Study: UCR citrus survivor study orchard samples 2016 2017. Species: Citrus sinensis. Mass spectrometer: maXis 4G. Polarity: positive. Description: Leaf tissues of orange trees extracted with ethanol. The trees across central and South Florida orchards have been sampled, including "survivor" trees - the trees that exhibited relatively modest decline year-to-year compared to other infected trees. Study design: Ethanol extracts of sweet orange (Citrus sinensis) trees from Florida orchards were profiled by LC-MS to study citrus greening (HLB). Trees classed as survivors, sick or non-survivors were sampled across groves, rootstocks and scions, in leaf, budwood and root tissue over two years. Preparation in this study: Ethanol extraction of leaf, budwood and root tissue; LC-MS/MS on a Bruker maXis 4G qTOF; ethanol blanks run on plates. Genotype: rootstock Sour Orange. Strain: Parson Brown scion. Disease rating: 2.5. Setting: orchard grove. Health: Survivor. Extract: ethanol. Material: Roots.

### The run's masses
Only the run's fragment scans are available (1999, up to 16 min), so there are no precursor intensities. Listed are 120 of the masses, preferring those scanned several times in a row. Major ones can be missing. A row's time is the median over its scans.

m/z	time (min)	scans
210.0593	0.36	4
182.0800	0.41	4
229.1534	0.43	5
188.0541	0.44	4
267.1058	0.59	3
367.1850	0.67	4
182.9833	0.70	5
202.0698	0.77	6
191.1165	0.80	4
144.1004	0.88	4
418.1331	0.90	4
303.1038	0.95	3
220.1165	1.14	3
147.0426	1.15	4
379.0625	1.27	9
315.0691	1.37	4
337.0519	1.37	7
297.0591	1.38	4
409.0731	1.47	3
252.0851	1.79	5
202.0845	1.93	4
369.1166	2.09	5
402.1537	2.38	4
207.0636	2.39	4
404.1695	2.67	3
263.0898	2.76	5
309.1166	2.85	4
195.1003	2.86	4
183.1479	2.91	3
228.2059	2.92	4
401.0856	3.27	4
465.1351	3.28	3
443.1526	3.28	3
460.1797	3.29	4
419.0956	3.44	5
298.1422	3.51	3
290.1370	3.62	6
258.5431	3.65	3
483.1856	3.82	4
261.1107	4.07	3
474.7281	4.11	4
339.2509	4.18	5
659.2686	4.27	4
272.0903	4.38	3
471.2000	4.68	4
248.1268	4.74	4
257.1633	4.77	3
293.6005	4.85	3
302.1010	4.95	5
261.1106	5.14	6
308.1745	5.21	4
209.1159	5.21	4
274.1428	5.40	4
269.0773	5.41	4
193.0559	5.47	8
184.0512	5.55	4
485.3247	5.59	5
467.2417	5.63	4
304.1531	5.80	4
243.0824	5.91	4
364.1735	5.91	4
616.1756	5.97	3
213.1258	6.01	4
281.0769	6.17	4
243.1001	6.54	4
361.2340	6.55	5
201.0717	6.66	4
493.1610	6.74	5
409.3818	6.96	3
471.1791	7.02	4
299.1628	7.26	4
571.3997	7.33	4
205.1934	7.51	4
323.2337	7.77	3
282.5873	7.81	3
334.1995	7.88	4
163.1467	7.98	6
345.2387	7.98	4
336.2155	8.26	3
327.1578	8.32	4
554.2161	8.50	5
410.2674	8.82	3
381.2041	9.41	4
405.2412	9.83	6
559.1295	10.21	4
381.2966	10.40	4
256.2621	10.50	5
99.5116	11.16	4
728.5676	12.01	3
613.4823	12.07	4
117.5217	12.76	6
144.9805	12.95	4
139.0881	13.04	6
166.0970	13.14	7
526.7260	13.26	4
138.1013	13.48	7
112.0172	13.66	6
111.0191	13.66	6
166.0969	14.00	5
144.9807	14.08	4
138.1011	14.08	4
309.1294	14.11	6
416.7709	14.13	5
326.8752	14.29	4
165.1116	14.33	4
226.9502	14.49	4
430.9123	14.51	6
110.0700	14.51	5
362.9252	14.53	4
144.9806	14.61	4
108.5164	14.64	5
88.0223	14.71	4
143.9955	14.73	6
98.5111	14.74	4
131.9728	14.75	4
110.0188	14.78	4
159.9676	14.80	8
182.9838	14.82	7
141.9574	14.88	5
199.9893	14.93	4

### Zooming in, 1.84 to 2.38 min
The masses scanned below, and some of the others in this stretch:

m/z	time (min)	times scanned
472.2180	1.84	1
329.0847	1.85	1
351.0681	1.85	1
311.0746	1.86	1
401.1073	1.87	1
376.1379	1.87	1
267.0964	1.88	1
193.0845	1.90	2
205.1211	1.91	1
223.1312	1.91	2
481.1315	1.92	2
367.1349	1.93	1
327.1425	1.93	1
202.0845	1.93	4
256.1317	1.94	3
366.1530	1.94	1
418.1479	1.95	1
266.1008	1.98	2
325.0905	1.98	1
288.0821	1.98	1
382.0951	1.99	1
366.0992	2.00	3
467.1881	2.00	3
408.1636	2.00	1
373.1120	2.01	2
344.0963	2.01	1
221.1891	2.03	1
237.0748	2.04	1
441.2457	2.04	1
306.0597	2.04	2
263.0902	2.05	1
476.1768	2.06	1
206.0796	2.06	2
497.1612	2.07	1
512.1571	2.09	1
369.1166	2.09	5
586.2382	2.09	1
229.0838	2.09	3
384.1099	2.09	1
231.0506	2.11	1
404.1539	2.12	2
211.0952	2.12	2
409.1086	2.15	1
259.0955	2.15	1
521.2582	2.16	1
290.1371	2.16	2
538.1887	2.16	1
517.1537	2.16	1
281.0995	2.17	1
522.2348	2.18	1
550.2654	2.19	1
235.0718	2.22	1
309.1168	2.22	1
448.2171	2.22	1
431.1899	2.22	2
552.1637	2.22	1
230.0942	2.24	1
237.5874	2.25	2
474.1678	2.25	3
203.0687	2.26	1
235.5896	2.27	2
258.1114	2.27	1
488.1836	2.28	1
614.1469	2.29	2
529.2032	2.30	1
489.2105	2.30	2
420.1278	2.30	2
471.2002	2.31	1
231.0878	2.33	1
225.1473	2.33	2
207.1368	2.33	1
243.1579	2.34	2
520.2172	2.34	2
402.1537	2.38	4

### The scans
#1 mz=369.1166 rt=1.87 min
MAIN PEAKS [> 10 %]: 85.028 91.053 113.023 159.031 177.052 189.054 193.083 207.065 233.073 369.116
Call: Best ion formula, uncertain: C17H21O9+. Confidence 0.58.
Peaks:
85.028: C4H5O2+
91.053: C7H7+
113.023: C5H5O3+
177.052: C10H9O3+
189.054: C11H9O3+
193.083: C11H13O3+
207.065: C11H11O4+
369.116: precursor

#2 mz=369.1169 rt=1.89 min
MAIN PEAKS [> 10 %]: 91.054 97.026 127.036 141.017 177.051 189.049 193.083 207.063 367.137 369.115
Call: Best ion formula, uncertain: C17H21O9+. This scan alone may not settle the call.

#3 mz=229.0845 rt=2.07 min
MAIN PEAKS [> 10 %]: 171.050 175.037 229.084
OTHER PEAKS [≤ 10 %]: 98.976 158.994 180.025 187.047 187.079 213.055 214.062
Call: Composition C14H13O3+; not identified further. This scan alone may not settle the call.

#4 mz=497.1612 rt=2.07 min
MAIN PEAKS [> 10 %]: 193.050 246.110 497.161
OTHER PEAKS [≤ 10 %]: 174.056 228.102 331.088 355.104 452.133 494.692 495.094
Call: Losses from the precursor: CH3NO to 452.133.

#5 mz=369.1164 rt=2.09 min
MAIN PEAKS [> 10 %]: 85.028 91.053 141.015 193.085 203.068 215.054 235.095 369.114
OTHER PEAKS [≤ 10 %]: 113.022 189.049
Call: Composition C17H21O9+; not identified further. Confidence 0.99. Class: Organooxygen compounds.
Peaks:
85.028: C4H5O2+
91.053: C7H7+
113.022: C5H5O3+
193.085: C11H13O3+
203.068: C12H11O3+
215.054: C9H11O6+
235.095: C13H15O4+
369.114: precursor

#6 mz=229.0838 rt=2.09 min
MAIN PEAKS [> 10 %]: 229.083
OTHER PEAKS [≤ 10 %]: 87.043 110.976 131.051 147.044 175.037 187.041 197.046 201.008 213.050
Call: Composition C14H13O3+; not identified further. This scan alone may not settle the call.

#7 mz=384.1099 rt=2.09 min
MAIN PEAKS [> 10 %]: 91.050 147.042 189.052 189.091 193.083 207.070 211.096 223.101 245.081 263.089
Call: Best ion formula, uncertain: C17H22NO7S+. This ion alone may not settle the call. Confidence 0.72.
Peaks:
147.042: C9H7O2+
189.052: C11H9O3+
189.091: C9H17O2S+
193.083: C11H13O3+
211.096: C11H15O4+
245.081: C11H17O4S+
263.089: C14H15O5+

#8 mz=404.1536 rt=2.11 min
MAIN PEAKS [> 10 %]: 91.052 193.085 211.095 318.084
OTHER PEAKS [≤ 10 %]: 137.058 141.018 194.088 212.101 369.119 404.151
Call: Composition C17H26NO10+; not identified further. Confidence 0.98. Class: Organooxygen compounds.
Peaks:
91.052: C7H7+
137.058: C8H9O2+
141.018: C6H5O4+
193.085: C11H13O3+
211.095: C11H15O4+
404.151: precursor

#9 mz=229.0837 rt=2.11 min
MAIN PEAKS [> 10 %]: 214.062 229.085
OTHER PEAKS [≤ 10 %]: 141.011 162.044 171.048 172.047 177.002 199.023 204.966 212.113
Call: Composition C14H13O3+; not identified further. This scan alone may not settle the call.

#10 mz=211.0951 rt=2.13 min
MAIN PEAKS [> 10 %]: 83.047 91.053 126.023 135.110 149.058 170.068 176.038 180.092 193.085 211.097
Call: Ranked ion formulas (unconfirmed): C11H15O4+ 0.71. If right, neutral C11H14O4, [M+H]+. If C11H15O4+: assigned ions: 193.085 C11H13O3+, 149.058 C9H9O2+, 91.053 C7H7+, 83.047 C5H7O+.

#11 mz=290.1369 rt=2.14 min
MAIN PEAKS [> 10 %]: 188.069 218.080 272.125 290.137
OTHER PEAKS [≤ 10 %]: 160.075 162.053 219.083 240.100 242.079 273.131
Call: Ion C16H20NO4+, likely [M+H]+ of C16H19NO4; structure open. Confidence 0.89.
Ranked candidates for C16H19NO4 [M+H]+:
Balfourodine, COc1cccc2c(=O)c3c(n(C)c12)OC(C(C)(C)O)C3 0.12
COc1cccc2c3c(c(=O)n(C)c12)CC(C(C)(C)O)O3 0.12
COc1c2c(nc3c(OC)cccc13)OC(C)(C)C(O)C2 0.07
COc1c2c(nc3c(OC)cccc13)OC(C(C)(C)O)C2 0.04
other 0.65
Peaks:
160.075: C10H10NO+
162.053: C9H8NO2+
188.069: C11H10NO2+
218.080: C12H12NO3+ loss of C4H8O
240.100: C15H14NO2+
242.079: C14H12NO3+
272.125: C16H18NO3+ loss of H2O
290.137: precursor

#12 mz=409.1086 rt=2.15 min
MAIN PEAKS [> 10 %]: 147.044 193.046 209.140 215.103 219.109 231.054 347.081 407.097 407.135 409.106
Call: Best ion formula, uncertain: C17H22NaO10+. This scan alone may not settle the call.

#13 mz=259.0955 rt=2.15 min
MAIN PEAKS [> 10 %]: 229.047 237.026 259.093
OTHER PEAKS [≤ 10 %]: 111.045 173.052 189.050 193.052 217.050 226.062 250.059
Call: Best ion formula, uncertain: C15H15O4+.

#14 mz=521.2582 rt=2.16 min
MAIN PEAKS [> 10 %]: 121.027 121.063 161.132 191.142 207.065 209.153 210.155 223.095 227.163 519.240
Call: Ion C24H41O12+, likely [M+H]+ of C24H40O12; structure open. Confidence 0.93. Class: Fatty Acyls.
Peaks:
121.027: C7H5O2+
121.063: C8H9O+
161.132: C12H17+
191.142: C13H19O+
209.153: C13H21O2+
223.095: C12H15O4+
227.163: C13H23O3+

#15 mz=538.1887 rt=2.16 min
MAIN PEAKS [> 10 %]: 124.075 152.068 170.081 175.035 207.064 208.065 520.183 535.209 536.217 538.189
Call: Ion C25H32NO12+, likely [M+H]+ of C25H31NO12; structure open. This scan alone may not settle the call. Confidence 0.91.
Ranked candidates for C25H31NO12 [M+H]+:
COc1cc(C=CC(=O)OCC2OC(OCc3cnc(C)c(O)c3CO)C(O)C(O)C2O)cc(OC)c1O (in silico) 0.16
other 0.84
Peaks:
124.075: C7H10NO+
152.068: C8H10NO2+
170.081: C8H12NO3+
207.064: C11H11O4+
538.189: precursor

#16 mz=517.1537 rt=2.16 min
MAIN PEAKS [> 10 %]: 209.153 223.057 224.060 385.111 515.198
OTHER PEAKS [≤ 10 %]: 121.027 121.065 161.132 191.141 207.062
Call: Best ion formula, uncertain: C22H29O14+. Confidence 0.63.
Peaks:
121.027: C7H5O2+
121.065: C8H9O+
161.132: C12H17+
191.141: C13H19O+
207.062: C11H11O4+
209.153: C13H21O2+
223.057: C11H11O5+
385.111: C17H21O10+

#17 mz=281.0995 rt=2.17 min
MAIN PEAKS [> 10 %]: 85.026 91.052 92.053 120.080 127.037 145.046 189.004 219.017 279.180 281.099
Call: By mass alone: 120.080 C8H10N+.

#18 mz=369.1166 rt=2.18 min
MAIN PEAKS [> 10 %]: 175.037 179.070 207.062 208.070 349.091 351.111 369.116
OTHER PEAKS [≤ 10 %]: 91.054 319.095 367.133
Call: Ion C17H21O9+, likely [M+H]+ of C17H20O9; structure open. This scan alone may not settle the call. Confidence 0.79.
Peaks:
91.054: C7H7+
175.037: C10H7O3+
179.070: C10H11O3+
207.062: C11H11O4+
369.116: precursor

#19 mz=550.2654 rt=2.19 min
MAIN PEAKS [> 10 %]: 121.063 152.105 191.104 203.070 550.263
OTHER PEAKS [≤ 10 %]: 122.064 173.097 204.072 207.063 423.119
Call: Best ion formula, uncertain: C28H40NO10+. This ion alone may not settle the call. Confidence 0.53.
Peaks:
121.063: C8H9O+
152.105: C9H14NO+
191.104: C12H15O2+
203.070: C12H11O3+
207.063: C11H11O4+
550.263: precursor

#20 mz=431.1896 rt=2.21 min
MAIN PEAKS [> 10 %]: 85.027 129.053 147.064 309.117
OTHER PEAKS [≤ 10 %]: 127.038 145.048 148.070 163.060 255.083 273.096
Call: Likely 2-Phenylethyl D-rutinoside, CC1OC(OCC2OC(OCCc3ccccc3)C(O)C(O)C2O)C(O)C(O)C1O or a close isomer (C20H30O10, [M+H]+). Confidence 0.72.
Ranked candidates for C20H30O10 [M+H]+:
2-Phenylethyl D-rutinoside, CC1OC(OCC2OC(OCCc3ccccc3)C(O)C(O)C2O)C(O)C(O)C1O 0.18
other 0.82
Peaks:
85.027: C4H5O2+
127.038: C6H7O3+
129.053: C6H9O3+
145.048: C6H9O4+
147.064: C6H11O4+
163.060: C6H11O5+
255.083: C12H15O6+
273.096: C12H17O7+
309.117: C12H21O9+

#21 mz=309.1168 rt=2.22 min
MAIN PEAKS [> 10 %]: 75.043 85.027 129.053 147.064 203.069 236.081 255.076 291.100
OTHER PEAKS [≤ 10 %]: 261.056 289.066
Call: Composition C12H21O9+; not identified further. Possibly formed in the source. Confidence 0.98.
Peaks:
75.043: C3H7O2+
85.027: C4H5O2+
129.053: C6H9O3+
147.064: C6H11O4+

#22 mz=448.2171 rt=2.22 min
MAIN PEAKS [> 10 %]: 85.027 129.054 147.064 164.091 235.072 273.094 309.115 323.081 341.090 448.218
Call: Appears at about the same time as scan 20, and the two masses fit one molecule, C20H30O10, as [M+H]+ there and [M+NH4]+ here. That would make the ion C20H34NO10+.
Peaks:
85.027: C4H5O2+
129.054: C6H9O3+
147.064: C6H11O4+
164.091: C6H14NO4+
235.072: C16H11O2+
273.094: C12H17O7+
309.115: C12H21O9+
448.218: precursor

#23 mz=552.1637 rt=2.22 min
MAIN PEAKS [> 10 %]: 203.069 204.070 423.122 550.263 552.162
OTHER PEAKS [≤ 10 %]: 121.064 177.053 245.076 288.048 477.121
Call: Ion C24H30N3O10S+, likely [M+H]+ of C24H29N3O10S; structure open. This scan alone may not settle the call. Confidence 0.78.
Ranked candidates for C24H29N3O10S [M+H]+:
CC1(C)Oc2ccc3ccc(=O)oc3c2C(SCC(NC(=O)CCC(N)C(=O)O)C(=O)NCC(=O)O)C1O (in silico) 0.12
other 0.88
Peaks:
121.064: C8H9O+
177.053: C10H9O3+
203.069: C12H11O3+
423.122: C20H23O10+
477.121: C23H25O9S+ loss of CH5N3O
552.162: precursor

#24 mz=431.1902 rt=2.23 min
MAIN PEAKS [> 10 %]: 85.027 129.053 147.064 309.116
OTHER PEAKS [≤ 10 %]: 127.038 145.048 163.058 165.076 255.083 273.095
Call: Likely 2-Phenylethyl D-rutinoside, CC1OC(OCC2OC(OCCc3ccccc3)C(O)C(O)C2O)C(O)C(O)C1O or a close isomer (C20H30O10, [M+H]+). Confidence 0.72.
Ranked candidates for C20H30O10 [M+H]+:
2-Phenylethyl D-rutinoside, CC1OC(OCC2OC(OCCc3ccccc3)C(O)C(O)C2O)C(O)C(O)C1O 0.19
other 0.81
Peaks:
85.027: C4H5O2+
127.038: C6H7O3+
129.053: C6H9O3+
145.048: C6H9O4+
147.064: C6H11O4+
163.058: C6H11O5+
255.083: C12H15O6+
273.095: C12H17O7+
309.116: C12H21O9+

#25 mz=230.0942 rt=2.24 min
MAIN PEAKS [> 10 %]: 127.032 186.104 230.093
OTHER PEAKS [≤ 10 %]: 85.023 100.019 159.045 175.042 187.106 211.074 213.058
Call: Losses from the precursor: CO2 to 186.104. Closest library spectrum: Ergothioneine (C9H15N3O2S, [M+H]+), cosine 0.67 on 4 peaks; too weak to name it.

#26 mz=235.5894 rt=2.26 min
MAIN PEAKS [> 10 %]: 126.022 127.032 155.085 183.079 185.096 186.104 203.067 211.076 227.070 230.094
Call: No annotation.

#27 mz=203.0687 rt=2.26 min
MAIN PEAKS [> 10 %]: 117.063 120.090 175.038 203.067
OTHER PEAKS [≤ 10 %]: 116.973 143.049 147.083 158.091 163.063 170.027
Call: Best ion formula, uncertain: C12H11O3+. This scan alone may not settle the call.

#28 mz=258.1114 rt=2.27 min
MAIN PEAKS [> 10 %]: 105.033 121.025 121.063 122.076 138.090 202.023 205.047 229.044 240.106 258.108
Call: Best ion formula, uncertain: C15H16NO3+. This scan alone may not settle the call.

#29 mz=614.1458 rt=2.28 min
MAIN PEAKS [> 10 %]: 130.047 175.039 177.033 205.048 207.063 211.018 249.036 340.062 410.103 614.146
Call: Best ion formula, uncertain: C25H32N3O11S2+. Confidence 0.68.
Peaks:
175.039: C10H7O3+
205.048: C11H9O4+
207.063: C11H11O4+
614.146: precursor

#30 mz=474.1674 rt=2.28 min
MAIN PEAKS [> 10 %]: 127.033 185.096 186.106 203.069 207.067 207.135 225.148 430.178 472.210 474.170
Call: Unassigned.

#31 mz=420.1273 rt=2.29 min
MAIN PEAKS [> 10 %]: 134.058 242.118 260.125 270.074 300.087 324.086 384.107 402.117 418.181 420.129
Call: Best ion formula, uncertain: C20H22NO9+. This scan alone may not settle the call. Confidence 0.84.
Peaks:
134.058: C8H8NO+
260.125: C15H18NO3+
270.074: C15H12NO4+
300.087: C16H14NO5+
324.086: C18H14NO5+
384.107: C20H18NO7+ loss of 2 H2O
402.117: C20H20NO8+ loss of H2O
420.129: precursor

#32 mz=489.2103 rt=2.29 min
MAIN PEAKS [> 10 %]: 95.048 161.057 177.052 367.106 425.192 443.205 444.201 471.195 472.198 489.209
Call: Best ion formula, uncertain: C26H33O9+. This scan alone may not settle the call. Confidence 0.77.
Peaks:
95.048: C6H7O+
161.057: C10H9O2+
177.052: C10H9O3+
425.192: C25H29O6+ loss of CH2O2 + H2O
443.205: C25H31O7+ loss of CH2O2
471.195: C26H31O8+ loss of H2O
489.209: precursor

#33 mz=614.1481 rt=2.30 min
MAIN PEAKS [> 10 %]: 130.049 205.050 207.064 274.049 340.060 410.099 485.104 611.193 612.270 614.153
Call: Losses from the precursor: C5H7NO3 to 485.104. By mass alone: 130.049 C5H8NO3+. Ranked ion formulas (unconfirmed): C33H28NO9S+ 0.09.

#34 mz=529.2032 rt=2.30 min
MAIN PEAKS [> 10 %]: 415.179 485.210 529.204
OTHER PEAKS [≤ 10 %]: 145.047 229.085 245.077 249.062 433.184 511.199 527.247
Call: Best ion formula, uncertain: C26H34NaO10+. This scan alone may not settle the call.

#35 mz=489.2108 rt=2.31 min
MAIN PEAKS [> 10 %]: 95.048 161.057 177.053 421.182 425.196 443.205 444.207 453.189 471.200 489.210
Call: Best ion formula, uncertain: C26H33O9+. Confidence 0.67.
Peaks:
95.048: C6H7O+
177.053: C10H9O3+
421.182: C22H29O8+ loss of C4H4O
443.205: C25H31O7+ loss of CH2O2
453.189: C26H29O7+ loss of 2 H2O
471.200: C26H31O8+ loss of H2O
489.210: precursor

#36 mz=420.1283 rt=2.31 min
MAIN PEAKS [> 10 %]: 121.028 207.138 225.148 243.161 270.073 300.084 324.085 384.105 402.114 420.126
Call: Best ion formula, uncertain: C20H22NO9+. Confidence 0.85.
Peaks:
121.028: C7H5O2+
270.073: C15H12NO4+
300.084: C16H14NO5+
324.085: C18H14NO5+
384.105: C20H18NO7+ loss of 2 H2O
402.114: C20H20NO8+ loss of H2O
420.126: precursor

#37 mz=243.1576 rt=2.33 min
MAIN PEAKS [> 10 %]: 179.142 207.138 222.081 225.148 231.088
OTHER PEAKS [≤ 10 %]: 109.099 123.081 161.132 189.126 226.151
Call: Ion C13H23O4+, likely [M+H]+ of C13H22O4; structure open. Much of the strong signal is not assigned to this ion.

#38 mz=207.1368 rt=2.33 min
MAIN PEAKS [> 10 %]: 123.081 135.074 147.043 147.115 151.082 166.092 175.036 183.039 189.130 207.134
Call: Best ion formula, uncertain: C13H19O2+.

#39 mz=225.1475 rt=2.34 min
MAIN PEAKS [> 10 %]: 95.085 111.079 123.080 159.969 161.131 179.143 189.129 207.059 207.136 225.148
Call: Appears at about the same time as scan 37, and together they fit one molecule, C13H22O4, as [M+H]+ there and [M+H-H2O]+ here. So this ion is probably C13H21O3+.
Peaks:
95.085: C7H11+
111.079: C7H11O+
123.080: C8H11O+
161.131: C12H17+ loss of CH2O2 + H2O
179.143: C12H19O+ loss of CH2O2
207.136: C13H19O2+ loss of H2O
225.148: precursor

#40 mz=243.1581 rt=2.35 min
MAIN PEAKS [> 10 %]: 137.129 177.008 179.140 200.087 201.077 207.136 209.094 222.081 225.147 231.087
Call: Ion C13H23O4+, likely [M+H]+ of C13H22O4; structure open. Much of the strong signal is not assigned to this ion.

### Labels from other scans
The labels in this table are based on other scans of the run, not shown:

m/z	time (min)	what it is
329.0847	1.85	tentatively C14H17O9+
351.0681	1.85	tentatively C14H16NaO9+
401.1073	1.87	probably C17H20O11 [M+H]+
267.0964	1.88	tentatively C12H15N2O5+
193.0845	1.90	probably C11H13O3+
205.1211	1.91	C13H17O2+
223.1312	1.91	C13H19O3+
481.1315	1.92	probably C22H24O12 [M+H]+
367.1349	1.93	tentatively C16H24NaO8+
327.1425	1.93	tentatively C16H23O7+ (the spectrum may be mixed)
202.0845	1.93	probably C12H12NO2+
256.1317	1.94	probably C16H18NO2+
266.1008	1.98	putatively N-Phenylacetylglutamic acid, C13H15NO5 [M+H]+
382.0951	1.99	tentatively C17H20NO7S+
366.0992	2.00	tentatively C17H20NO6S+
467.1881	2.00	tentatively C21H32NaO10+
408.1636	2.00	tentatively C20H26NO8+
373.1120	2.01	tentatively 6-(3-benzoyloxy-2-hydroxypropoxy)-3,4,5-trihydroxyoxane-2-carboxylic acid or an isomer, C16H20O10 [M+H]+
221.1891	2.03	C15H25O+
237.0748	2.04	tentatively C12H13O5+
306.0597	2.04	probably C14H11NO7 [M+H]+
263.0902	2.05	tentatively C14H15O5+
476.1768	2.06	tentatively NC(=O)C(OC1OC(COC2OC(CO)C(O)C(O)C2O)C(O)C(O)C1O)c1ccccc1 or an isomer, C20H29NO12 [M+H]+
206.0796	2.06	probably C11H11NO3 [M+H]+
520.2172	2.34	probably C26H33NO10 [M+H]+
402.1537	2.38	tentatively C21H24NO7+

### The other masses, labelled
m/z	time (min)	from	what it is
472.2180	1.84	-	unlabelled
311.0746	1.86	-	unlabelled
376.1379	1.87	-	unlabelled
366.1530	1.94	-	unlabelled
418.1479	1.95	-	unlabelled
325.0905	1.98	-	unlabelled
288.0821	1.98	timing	probably [M+Na]+ of the molecule that gives 266.1008 (putatively N-Phenylacetylglutamic acid)
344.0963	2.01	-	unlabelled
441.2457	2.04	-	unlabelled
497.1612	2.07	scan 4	unlabelled
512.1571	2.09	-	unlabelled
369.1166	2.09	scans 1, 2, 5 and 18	probably C17H20O9 [M+H]+
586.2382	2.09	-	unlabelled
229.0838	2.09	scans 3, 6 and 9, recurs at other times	probably C14H13O3+ (perhaps background, or a peak's tail)
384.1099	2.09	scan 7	tentatively C17H22NO7S+
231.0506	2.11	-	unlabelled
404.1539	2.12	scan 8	C17H26NO10+
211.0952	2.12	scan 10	unlabelled
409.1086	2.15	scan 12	tentatively C17H22NaO10+
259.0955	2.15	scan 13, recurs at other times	tentatively C15H15O4+ (perhaps background, or a peak's tail)
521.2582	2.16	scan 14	probably C24H40O12 [M+H]+
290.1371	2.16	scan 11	probably C16H19NO4 [M+H]+
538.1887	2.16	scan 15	probably C25H31NO12 [M+H]+
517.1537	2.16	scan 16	tentatively C22H29O14+
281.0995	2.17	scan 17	unlabelled
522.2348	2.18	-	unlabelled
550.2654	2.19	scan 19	tentatively C28H40NO10+
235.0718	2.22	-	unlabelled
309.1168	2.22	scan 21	C12H21O9+
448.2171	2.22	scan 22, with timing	probably [M+NH4]+ of the molecule that gives 431.1899 (likely 2-Phenylethyl D-rutinoside or an isomer)
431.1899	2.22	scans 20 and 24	likely 2-Phenylethyl D-rutinoside or an isomer, C20H30O10 [M+H]+
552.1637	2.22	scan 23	probably C24H29N3O10S [M+H]+
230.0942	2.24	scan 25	unlabelled
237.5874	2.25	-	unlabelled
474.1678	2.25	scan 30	unlabelled
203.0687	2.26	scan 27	tentatively C12H11O3+
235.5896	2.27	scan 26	unlabelled
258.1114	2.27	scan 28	tentatively C15H16NO3+
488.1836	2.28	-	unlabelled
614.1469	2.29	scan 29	tentatively C25H32N3O11S2+
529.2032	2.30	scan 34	tentatively C26H34NaO10+
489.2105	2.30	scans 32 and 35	tentatively C26H33O9+
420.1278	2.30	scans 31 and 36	tentatively C20H22NO9+
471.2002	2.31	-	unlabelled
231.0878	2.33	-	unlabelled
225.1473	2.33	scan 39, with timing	probably [M+H-H2O]+ of the molecule that gives 243.1579 (C13H22O4)
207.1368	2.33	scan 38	tentatively C13H19O2+
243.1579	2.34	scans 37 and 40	probably C13H22O4 [M+H]+ (the spectrum may be mixed)

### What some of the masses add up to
- At 1.98 min, 2 masses probably come from one molecule, putatively N-Phenylacetylglutamic acid (C13H15NO5): 266.1008 [M+H]+ and 288.0821 [M+Na]+.
- At 2.22 min, 2 masses probably come from one molecule, likely 2-Phenylethyl D-rutinoside or an isomer (C20H30O10): 431.1899 [M+H]+ and 448.2171 [M+NH4]+.
- At 2.34 min, 2 masses probably come from one molecule, C13H22O4: 243.1579 [M+H]+ and 225.1473 [M+H-H2O]+.